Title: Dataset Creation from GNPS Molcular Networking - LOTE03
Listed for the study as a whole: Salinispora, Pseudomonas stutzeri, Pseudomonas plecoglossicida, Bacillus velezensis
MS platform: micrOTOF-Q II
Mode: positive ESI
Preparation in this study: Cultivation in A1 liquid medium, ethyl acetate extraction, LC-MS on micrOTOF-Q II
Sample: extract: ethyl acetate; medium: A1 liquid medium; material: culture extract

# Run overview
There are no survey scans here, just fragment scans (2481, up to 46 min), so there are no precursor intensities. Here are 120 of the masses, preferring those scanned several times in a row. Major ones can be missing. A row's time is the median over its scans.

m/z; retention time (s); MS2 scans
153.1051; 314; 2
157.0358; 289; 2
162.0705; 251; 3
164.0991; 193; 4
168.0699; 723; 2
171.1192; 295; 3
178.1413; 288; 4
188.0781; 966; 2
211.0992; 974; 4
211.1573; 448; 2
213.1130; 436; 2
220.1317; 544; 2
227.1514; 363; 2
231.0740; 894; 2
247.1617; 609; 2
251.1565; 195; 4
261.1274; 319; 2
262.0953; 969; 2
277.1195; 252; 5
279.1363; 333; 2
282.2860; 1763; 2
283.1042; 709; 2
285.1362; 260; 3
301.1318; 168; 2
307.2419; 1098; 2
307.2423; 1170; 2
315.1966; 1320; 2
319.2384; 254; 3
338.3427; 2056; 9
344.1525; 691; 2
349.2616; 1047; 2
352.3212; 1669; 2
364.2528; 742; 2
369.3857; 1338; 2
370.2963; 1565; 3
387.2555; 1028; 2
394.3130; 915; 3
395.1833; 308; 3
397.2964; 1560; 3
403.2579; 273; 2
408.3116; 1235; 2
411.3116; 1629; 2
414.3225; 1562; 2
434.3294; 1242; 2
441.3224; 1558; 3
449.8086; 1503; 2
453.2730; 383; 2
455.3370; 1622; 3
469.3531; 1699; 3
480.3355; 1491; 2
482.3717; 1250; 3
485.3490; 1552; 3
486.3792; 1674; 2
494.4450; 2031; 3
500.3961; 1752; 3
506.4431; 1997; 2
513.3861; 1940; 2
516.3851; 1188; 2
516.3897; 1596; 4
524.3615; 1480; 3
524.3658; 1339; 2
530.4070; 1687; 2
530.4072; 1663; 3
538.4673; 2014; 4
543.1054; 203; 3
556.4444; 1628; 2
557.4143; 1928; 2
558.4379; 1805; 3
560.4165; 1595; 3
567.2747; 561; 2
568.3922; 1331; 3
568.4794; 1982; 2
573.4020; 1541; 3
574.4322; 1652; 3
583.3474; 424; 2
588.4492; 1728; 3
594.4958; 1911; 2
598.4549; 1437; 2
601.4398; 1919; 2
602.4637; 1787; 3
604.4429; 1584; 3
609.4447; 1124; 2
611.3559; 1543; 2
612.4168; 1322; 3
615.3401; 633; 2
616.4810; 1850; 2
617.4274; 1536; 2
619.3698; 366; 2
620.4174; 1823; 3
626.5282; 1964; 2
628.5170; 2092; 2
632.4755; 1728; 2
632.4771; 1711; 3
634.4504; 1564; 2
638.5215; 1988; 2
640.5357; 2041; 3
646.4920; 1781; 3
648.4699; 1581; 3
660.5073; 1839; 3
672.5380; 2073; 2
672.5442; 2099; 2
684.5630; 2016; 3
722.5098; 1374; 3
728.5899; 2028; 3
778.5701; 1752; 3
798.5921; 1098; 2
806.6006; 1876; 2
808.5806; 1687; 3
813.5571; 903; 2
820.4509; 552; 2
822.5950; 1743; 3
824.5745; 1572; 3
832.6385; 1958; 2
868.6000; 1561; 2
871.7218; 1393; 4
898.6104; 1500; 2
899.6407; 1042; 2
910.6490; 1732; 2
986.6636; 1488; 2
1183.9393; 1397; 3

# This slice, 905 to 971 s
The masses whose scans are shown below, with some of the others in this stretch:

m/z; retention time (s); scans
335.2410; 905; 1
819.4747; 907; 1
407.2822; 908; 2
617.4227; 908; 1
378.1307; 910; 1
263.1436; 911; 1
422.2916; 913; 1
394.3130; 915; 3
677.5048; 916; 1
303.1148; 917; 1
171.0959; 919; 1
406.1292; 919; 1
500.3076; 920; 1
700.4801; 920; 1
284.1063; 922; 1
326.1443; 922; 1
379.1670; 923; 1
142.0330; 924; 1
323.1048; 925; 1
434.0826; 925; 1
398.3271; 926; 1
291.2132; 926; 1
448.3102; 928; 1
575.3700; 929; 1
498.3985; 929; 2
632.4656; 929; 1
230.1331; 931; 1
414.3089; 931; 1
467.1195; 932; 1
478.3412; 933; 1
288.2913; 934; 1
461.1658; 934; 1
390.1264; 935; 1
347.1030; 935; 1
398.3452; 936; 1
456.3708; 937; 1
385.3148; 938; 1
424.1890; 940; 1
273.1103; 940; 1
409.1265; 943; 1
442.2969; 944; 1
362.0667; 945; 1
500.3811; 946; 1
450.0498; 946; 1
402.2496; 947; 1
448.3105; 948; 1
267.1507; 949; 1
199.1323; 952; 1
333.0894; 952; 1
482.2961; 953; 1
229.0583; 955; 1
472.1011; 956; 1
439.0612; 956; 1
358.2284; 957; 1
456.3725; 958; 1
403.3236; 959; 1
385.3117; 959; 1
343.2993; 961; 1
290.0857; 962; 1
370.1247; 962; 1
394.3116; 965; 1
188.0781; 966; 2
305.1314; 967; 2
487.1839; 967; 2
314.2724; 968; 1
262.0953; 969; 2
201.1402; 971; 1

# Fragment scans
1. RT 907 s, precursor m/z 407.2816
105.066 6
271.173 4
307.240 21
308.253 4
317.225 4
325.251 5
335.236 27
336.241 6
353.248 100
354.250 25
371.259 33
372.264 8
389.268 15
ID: Losses from the precursor: H2O to 389.268, 2 H2O to 371.259, 3 H2O to 353.248. [M+H]+ of C24H38O5; probably 3-alpha-7-beta-12-keto, CC(CCC(=O)O)C1CCC2C3C(O)CC4CC(O)CCC4(C)C3CC(=O)C12C or a near isomer. Confidence 0.87. Likely class: Steroids and steroid derivatives.
Structure candidates for C24H38O5 [M+H]+, most likely first:
- 3-alpha-7-beta-12-keto, CC(CCC(=O)O)C1CCC2C3C(O)CC4CC(O)CCC4(C)C3CC(=O)C12C, p=0.40
- 3alpha,12beta-Dihydroxy-11-oxo-5beta-cholan-24-oic Acid, CC(CCC(=O)O)C1CCC2C3CCC4CC(O)CCC4(C)C3C(=O)C(O)C12C, p=0.04
- 3alpha,9alpha-Dihydroxy-11-oxo-5beta-cholan-24-oic Acid, CC(CCC(=O)O)C1CCC2C3CCC4CC(O)CCC4(C)C3(O)C(=O)CC12C, p=0.03
- CC(CCC(=O)O)C1CCC2C3C(O)C(=O)C4CC(O)CCC4(C)C3CCC12C, p=0.03
- not listed, p=0.50

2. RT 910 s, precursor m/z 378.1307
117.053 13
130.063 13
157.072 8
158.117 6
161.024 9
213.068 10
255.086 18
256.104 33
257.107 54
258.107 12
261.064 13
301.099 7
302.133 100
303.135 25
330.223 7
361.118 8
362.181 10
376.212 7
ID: By mass alone: 117.053 C5H9O3+. Formula candidates: C17H20N3O7+, score 0.25.

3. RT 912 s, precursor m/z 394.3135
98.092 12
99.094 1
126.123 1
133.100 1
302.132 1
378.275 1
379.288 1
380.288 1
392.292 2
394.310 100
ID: Ion C27H40NO+, likely [M+H]+ of C27H39NO; structure open.

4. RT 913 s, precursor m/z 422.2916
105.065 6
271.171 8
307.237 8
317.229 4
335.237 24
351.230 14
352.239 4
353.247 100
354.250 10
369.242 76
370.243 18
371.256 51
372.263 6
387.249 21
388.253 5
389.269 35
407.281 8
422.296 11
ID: Peaks explained: 369.242 C24H33O3+, 351.230 C24H31O2+, 317.229 C17H33O5+. Ion C24H40NO5+, likely [M+NH4]+ of C24H36O5; structure open.

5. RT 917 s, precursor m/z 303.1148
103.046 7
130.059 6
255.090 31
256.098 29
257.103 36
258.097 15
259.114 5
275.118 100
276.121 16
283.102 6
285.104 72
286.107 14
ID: Losses from the precursor: H2O to 285.104, CO to 275.118.

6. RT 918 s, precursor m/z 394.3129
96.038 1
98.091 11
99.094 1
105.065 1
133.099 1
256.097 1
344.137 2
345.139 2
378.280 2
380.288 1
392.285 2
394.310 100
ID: The ion is C27H40NO+. A better scan would help confirm this.

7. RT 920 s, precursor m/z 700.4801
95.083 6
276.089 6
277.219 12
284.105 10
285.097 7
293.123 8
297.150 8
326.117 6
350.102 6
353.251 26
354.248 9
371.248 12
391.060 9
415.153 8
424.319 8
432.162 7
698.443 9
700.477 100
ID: Formula candidates: C41H66NO8+, score 0.24.

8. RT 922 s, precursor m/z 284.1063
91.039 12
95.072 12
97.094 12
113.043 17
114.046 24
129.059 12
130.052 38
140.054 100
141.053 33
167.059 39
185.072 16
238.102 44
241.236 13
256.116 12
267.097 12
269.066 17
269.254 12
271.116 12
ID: Losses from the precursor: CH2O2 to 238.102. Formula candidates: C12H18N3O3S+, score 0.53. If right, neutral C12H17N3O3S, [M+H]+. Under C12H18N3O3S+: fragments: 238.102 C11H16N3OS+, 167.059 C11H7N2+, 140.054 C7H10NS+, 113.043 C6H9S+.

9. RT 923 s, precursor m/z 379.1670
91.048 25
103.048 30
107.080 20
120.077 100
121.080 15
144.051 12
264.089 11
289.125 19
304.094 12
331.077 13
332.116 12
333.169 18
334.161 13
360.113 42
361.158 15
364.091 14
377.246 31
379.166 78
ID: Losses from the precursor: H2O to 361.158. By mass alone: 107.080 C3H11N2O2+.

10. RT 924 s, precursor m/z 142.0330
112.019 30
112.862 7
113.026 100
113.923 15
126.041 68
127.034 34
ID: Tentative composition C6H8NOS+. Some main peaks are unassigned, so the spectrum may be mixed.

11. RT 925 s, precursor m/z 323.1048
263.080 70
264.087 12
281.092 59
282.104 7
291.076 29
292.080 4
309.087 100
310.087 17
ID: Losses from the precursor: CH4O to 291.076, C2H2O to 281.092, C2H4O2 to 263.080. [M+H]+ of C18H14N2O4; best candidate, uncertain: COC(=O)c1cc2c([nH]c3ccccc32)c(-c2ccc(CO)o2)n1. Confidence 0.60.
Structure candidates for C18H14N2O4 [M+H]+, most likely first:
- COC(=O)c1cc2c([nH]c3ccccc32)c(-c2ccc(CO)o2)n1, p=0.60
- not listed, p=0.40

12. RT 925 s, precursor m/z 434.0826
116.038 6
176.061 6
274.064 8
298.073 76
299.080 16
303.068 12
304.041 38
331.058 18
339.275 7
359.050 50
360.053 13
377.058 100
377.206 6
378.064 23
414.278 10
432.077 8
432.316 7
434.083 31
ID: Losses from the precursor: C2H5NO2 to 359.050. Formula candidates: C22H16N3O5S+, score 0.29.

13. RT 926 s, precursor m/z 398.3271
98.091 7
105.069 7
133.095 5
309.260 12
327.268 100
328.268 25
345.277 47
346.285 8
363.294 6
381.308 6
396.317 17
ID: Formula candidates: C23H44NO4+, score 0.63. If right, neutral C23H43NO4, [M+H]+.

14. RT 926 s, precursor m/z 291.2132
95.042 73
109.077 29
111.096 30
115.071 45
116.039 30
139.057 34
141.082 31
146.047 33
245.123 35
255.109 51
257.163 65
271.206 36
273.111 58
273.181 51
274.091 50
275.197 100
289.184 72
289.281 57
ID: Losses from the precursor: HF to 271.206.

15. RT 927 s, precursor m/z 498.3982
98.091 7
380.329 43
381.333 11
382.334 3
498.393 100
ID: Formula candidates: C32H52NO3+, score 0.27.

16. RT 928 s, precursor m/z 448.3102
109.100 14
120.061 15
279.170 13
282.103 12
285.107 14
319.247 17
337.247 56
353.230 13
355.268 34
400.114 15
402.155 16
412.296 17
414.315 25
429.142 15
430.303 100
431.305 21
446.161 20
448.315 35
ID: The ion is C26H42NO5+. A better scan would help confirm this. Some main peaks are unassigned, so the spectrum may be mixed.

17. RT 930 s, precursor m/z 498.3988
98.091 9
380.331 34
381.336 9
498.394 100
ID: Formula candidates: C32H52NO3+, score 0.24; C29H56NO3S+, score 0.21.

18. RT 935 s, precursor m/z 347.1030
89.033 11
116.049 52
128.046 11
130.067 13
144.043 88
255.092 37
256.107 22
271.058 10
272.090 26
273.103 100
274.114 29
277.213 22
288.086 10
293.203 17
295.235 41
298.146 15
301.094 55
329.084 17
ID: Losses from the precursor: CH2O2 to 301.094, C2H2O3 to 273.103.

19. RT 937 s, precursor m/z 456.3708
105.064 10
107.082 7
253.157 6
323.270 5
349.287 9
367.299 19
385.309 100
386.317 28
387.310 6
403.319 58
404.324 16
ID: Ion C26H50NO5+, likely [M+NH4]+ of C26H46O5; structure open. Confidence 0.93. Likely class: Steroids and steroid derivatives.
Structure candidates for C26H46O5 [M+NH4]+, most likely first:
- CC(O)C(O)CCC(C)C1CCC2C3C(O)CC4CC(O)CCC4(C)C3CC(O)C12C, p=0.25
- CC(CCC(O)CCO)C1CCC2C3C(O)CC4CC(O)CCC4(C)C3CC(O)C12C, p=0.22
- CC(CC(O)CCCO)C1CCC2C3C(O)CC4CC(O)CCC4(C)C3CC(O)C12C, p=0.03
- not listed, p=0.50

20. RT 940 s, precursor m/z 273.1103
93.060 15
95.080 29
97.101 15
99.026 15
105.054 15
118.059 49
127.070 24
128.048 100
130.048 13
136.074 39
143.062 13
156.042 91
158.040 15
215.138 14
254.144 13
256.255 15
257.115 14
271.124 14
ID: By mass alone: 105.054 C4H9O3+, 97.101 C7H13+.

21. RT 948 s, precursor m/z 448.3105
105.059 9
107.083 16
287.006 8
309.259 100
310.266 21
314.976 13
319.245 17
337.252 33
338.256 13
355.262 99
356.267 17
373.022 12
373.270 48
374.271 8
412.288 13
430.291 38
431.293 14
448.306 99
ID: Ion C26H42NO5+, likely [M+H]+ of C26H41NO5; structure open. Confidence 0.91. Likely class: Steroids and steroid derivatives.
Structure candidates for C26H41NO5 [M+H]+, most likely first:
- CC(CCC(=O)NCC(=O)O)C1CCC2C3CCC4CC(O)CCC4(C)C3CC(=O)C12C (in silico), p=0.15
- 7-oxo-glycolithocholate, CC(CCC(=O)NCC(=O)O)C1CCC2C3C(=O)CC4CC(O)CCC4(C)C3CCC12C, p=0.03
- not listed, p=0.82

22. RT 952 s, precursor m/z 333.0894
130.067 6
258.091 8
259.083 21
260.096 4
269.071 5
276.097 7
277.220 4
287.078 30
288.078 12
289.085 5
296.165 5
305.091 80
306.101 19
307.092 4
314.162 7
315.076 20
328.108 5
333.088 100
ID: Losses from the precursor: H2O to 315.076, CO to 305.091. Formula candidates: C16H14FN2O5+, score 0.59; C12H18N2O7P+, score 0.09. If right, neutral C16H13FN2O5, [M+H]+. Under C16H14FN2O5+: assigned ions: 315.076 C16H12FN2O4+, 305.091 C15H14FN2O4+, 269.071 C15H10FN2O2+, 258.091 C15H13FNO2+.

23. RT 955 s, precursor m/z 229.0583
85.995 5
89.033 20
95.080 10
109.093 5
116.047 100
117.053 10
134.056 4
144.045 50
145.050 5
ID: By mass alone: 117.053 C5H9O3+. Formula candidates: C7H9N4O5+, score 0.25.

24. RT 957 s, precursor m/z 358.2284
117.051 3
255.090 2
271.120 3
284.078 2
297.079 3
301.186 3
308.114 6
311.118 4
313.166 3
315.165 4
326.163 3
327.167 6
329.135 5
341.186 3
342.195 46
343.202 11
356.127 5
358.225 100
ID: Tentative composition C24H28N3+. Confidence 0.57.

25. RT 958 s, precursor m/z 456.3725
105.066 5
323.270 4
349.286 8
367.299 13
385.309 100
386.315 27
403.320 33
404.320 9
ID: Peaks explained: 403.320 C26H43O3+, 385.309 C26H41O2+. Ion C26H50NO5+, likely [M+NH4]+ of C26H46O5; structure open. Confidence 0.95. Likely class: Steroids and steroid derivatives.
Structure candidates for C26H46O5 [M+NH4]+, most likely first:
- CC(O)C(O)CCC(C)C1CCC2C3C(O)CC4CC(O)CCC4(C)C3CC(O)C12C, p=0.25
- CC(CCC(O)CCO)C1CCC2C3C(O)CC4CC(O)CCC4(C)C3CC(O)C12C, p=0.22
- CC(CC(O)CCCO)C1CCC2C3C(O)CC4CC(O)CCC4(C)C3CC(O)C12C, p=0.03
- not listed, p=0.50

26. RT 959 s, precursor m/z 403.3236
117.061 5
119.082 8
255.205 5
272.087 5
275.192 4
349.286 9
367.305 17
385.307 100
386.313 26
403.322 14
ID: Appears at about the same time as scan 25, and the two masses fit one molecule, C26H46O5, as [M+NH4]+ there and [M+H-2H2O]+ here. Without that clue: Losses from the precursor: 2 H2O to 367.305. Formula candidates: C26H43O3+, score 0.12.

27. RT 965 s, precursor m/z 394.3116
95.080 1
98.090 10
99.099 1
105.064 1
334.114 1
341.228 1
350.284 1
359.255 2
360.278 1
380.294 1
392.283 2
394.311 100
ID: Ion C27H40NO+, likely [M+H]+ of C27H39NO; structure open.

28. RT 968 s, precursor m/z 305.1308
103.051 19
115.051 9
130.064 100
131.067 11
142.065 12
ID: Ion C19H17N2O2+, likely [M+H]+ of C19H16N2O2; structure open. Confidence 0.98. Likely class: Indoles and derivatives.
Structure candidates for C19H16N2O2 [M+H]+, most likely first:
- O=C(Cc1c[nH]c2ccccc12)OCc1c[nH]c2ccccc12 (in silico), p=0.17
- 2-(Indol-3-ylmethyl)indol-3-ylacetic acid, O=C(O)Cc1c(Cc2c[nH]c3ccccc23)[nH]c2ccccc12, p=0.11
- not listed, p=0.72

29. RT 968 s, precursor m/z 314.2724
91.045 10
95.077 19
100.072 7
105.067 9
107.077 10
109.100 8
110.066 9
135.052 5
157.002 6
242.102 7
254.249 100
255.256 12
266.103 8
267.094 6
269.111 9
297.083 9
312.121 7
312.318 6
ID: Losses from the precursor: C2H4O2 to 254.249. Tentative composition C18H36NO3+. Confidence 0.57.

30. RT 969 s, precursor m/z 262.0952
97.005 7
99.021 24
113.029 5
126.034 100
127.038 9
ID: Not annotated.

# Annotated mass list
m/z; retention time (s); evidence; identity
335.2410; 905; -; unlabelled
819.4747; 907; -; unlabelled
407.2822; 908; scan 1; likely 3-alpha-7-beta-12-keto or an isomer, C24H38O5 [M+H]+
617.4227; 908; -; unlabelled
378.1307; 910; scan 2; unlabelled
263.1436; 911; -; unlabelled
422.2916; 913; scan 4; probably C24H36O5 [M+NH4]+
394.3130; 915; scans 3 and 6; probably C27H39NO [M+H]+
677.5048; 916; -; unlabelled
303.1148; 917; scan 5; unlabelled
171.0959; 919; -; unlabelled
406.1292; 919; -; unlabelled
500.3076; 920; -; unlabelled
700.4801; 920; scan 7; unlabelled
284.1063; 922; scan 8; unlabelled
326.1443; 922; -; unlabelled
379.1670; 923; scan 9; unlabelled
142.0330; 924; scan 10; tentatively C6H8NOS+ (the spectrum may be mixed)
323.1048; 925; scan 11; tentatively COC(=O)c1cc2c([nH]c3ccccc32)c(-c2ccc(CO)o2)n1, C18H14N2O4 [M+H]+
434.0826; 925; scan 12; unlabelled
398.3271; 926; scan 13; unlabelled
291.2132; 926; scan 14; unlabelled
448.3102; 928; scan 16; probably C26H42NO5+ (the spectrum may be mixed)
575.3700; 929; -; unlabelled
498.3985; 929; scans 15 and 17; unlabelled
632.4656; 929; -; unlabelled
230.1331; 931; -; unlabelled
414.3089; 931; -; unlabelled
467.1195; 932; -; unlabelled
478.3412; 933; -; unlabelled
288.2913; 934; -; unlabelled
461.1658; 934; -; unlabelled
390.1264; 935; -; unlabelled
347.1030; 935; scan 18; unlabelled
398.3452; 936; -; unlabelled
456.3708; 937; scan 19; probably C26H46O5 [M+NH4]+
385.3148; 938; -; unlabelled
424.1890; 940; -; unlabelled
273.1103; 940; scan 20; unlabelled
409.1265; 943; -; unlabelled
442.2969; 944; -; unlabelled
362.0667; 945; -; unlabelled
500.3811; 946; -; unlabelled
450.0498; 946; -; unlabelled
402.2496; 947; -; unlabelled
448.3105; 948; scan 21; probably C26H41NO5 [M+H]+
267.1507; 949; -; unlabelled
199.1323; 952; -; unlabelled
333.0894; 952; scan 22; unlabelled
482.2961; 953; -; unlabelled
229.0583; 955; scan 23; unlabelled
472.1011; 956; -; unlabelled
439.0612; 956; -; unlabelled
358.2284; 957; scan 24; tentatively C24H28N3+
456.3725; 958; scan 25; probably C26H46O5 [M+NH4]+
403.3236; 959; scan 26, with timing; probably [M+H-2H2O]+ of the molecule that gives 456.3725 (C26H46O5)
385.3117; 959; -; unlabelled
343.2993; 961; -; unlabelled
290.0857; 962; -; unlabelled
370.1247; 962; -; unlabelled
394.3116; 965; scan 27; probably C27H39NO [M+H]+
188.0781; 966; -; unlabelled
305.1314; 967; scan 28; probably C19H16N2O2 [M+H]+
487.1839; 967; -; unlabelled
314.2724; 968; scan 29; tentatively C18H36NO3+
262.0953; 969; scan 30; unlabelled
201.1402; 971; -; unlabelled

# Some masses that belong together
- At 958 s, 2 masses probably come from one molecule, C26H46O5: 456.3725 [M+NH4]+ and 403.3236 [M+H-2H2O]+.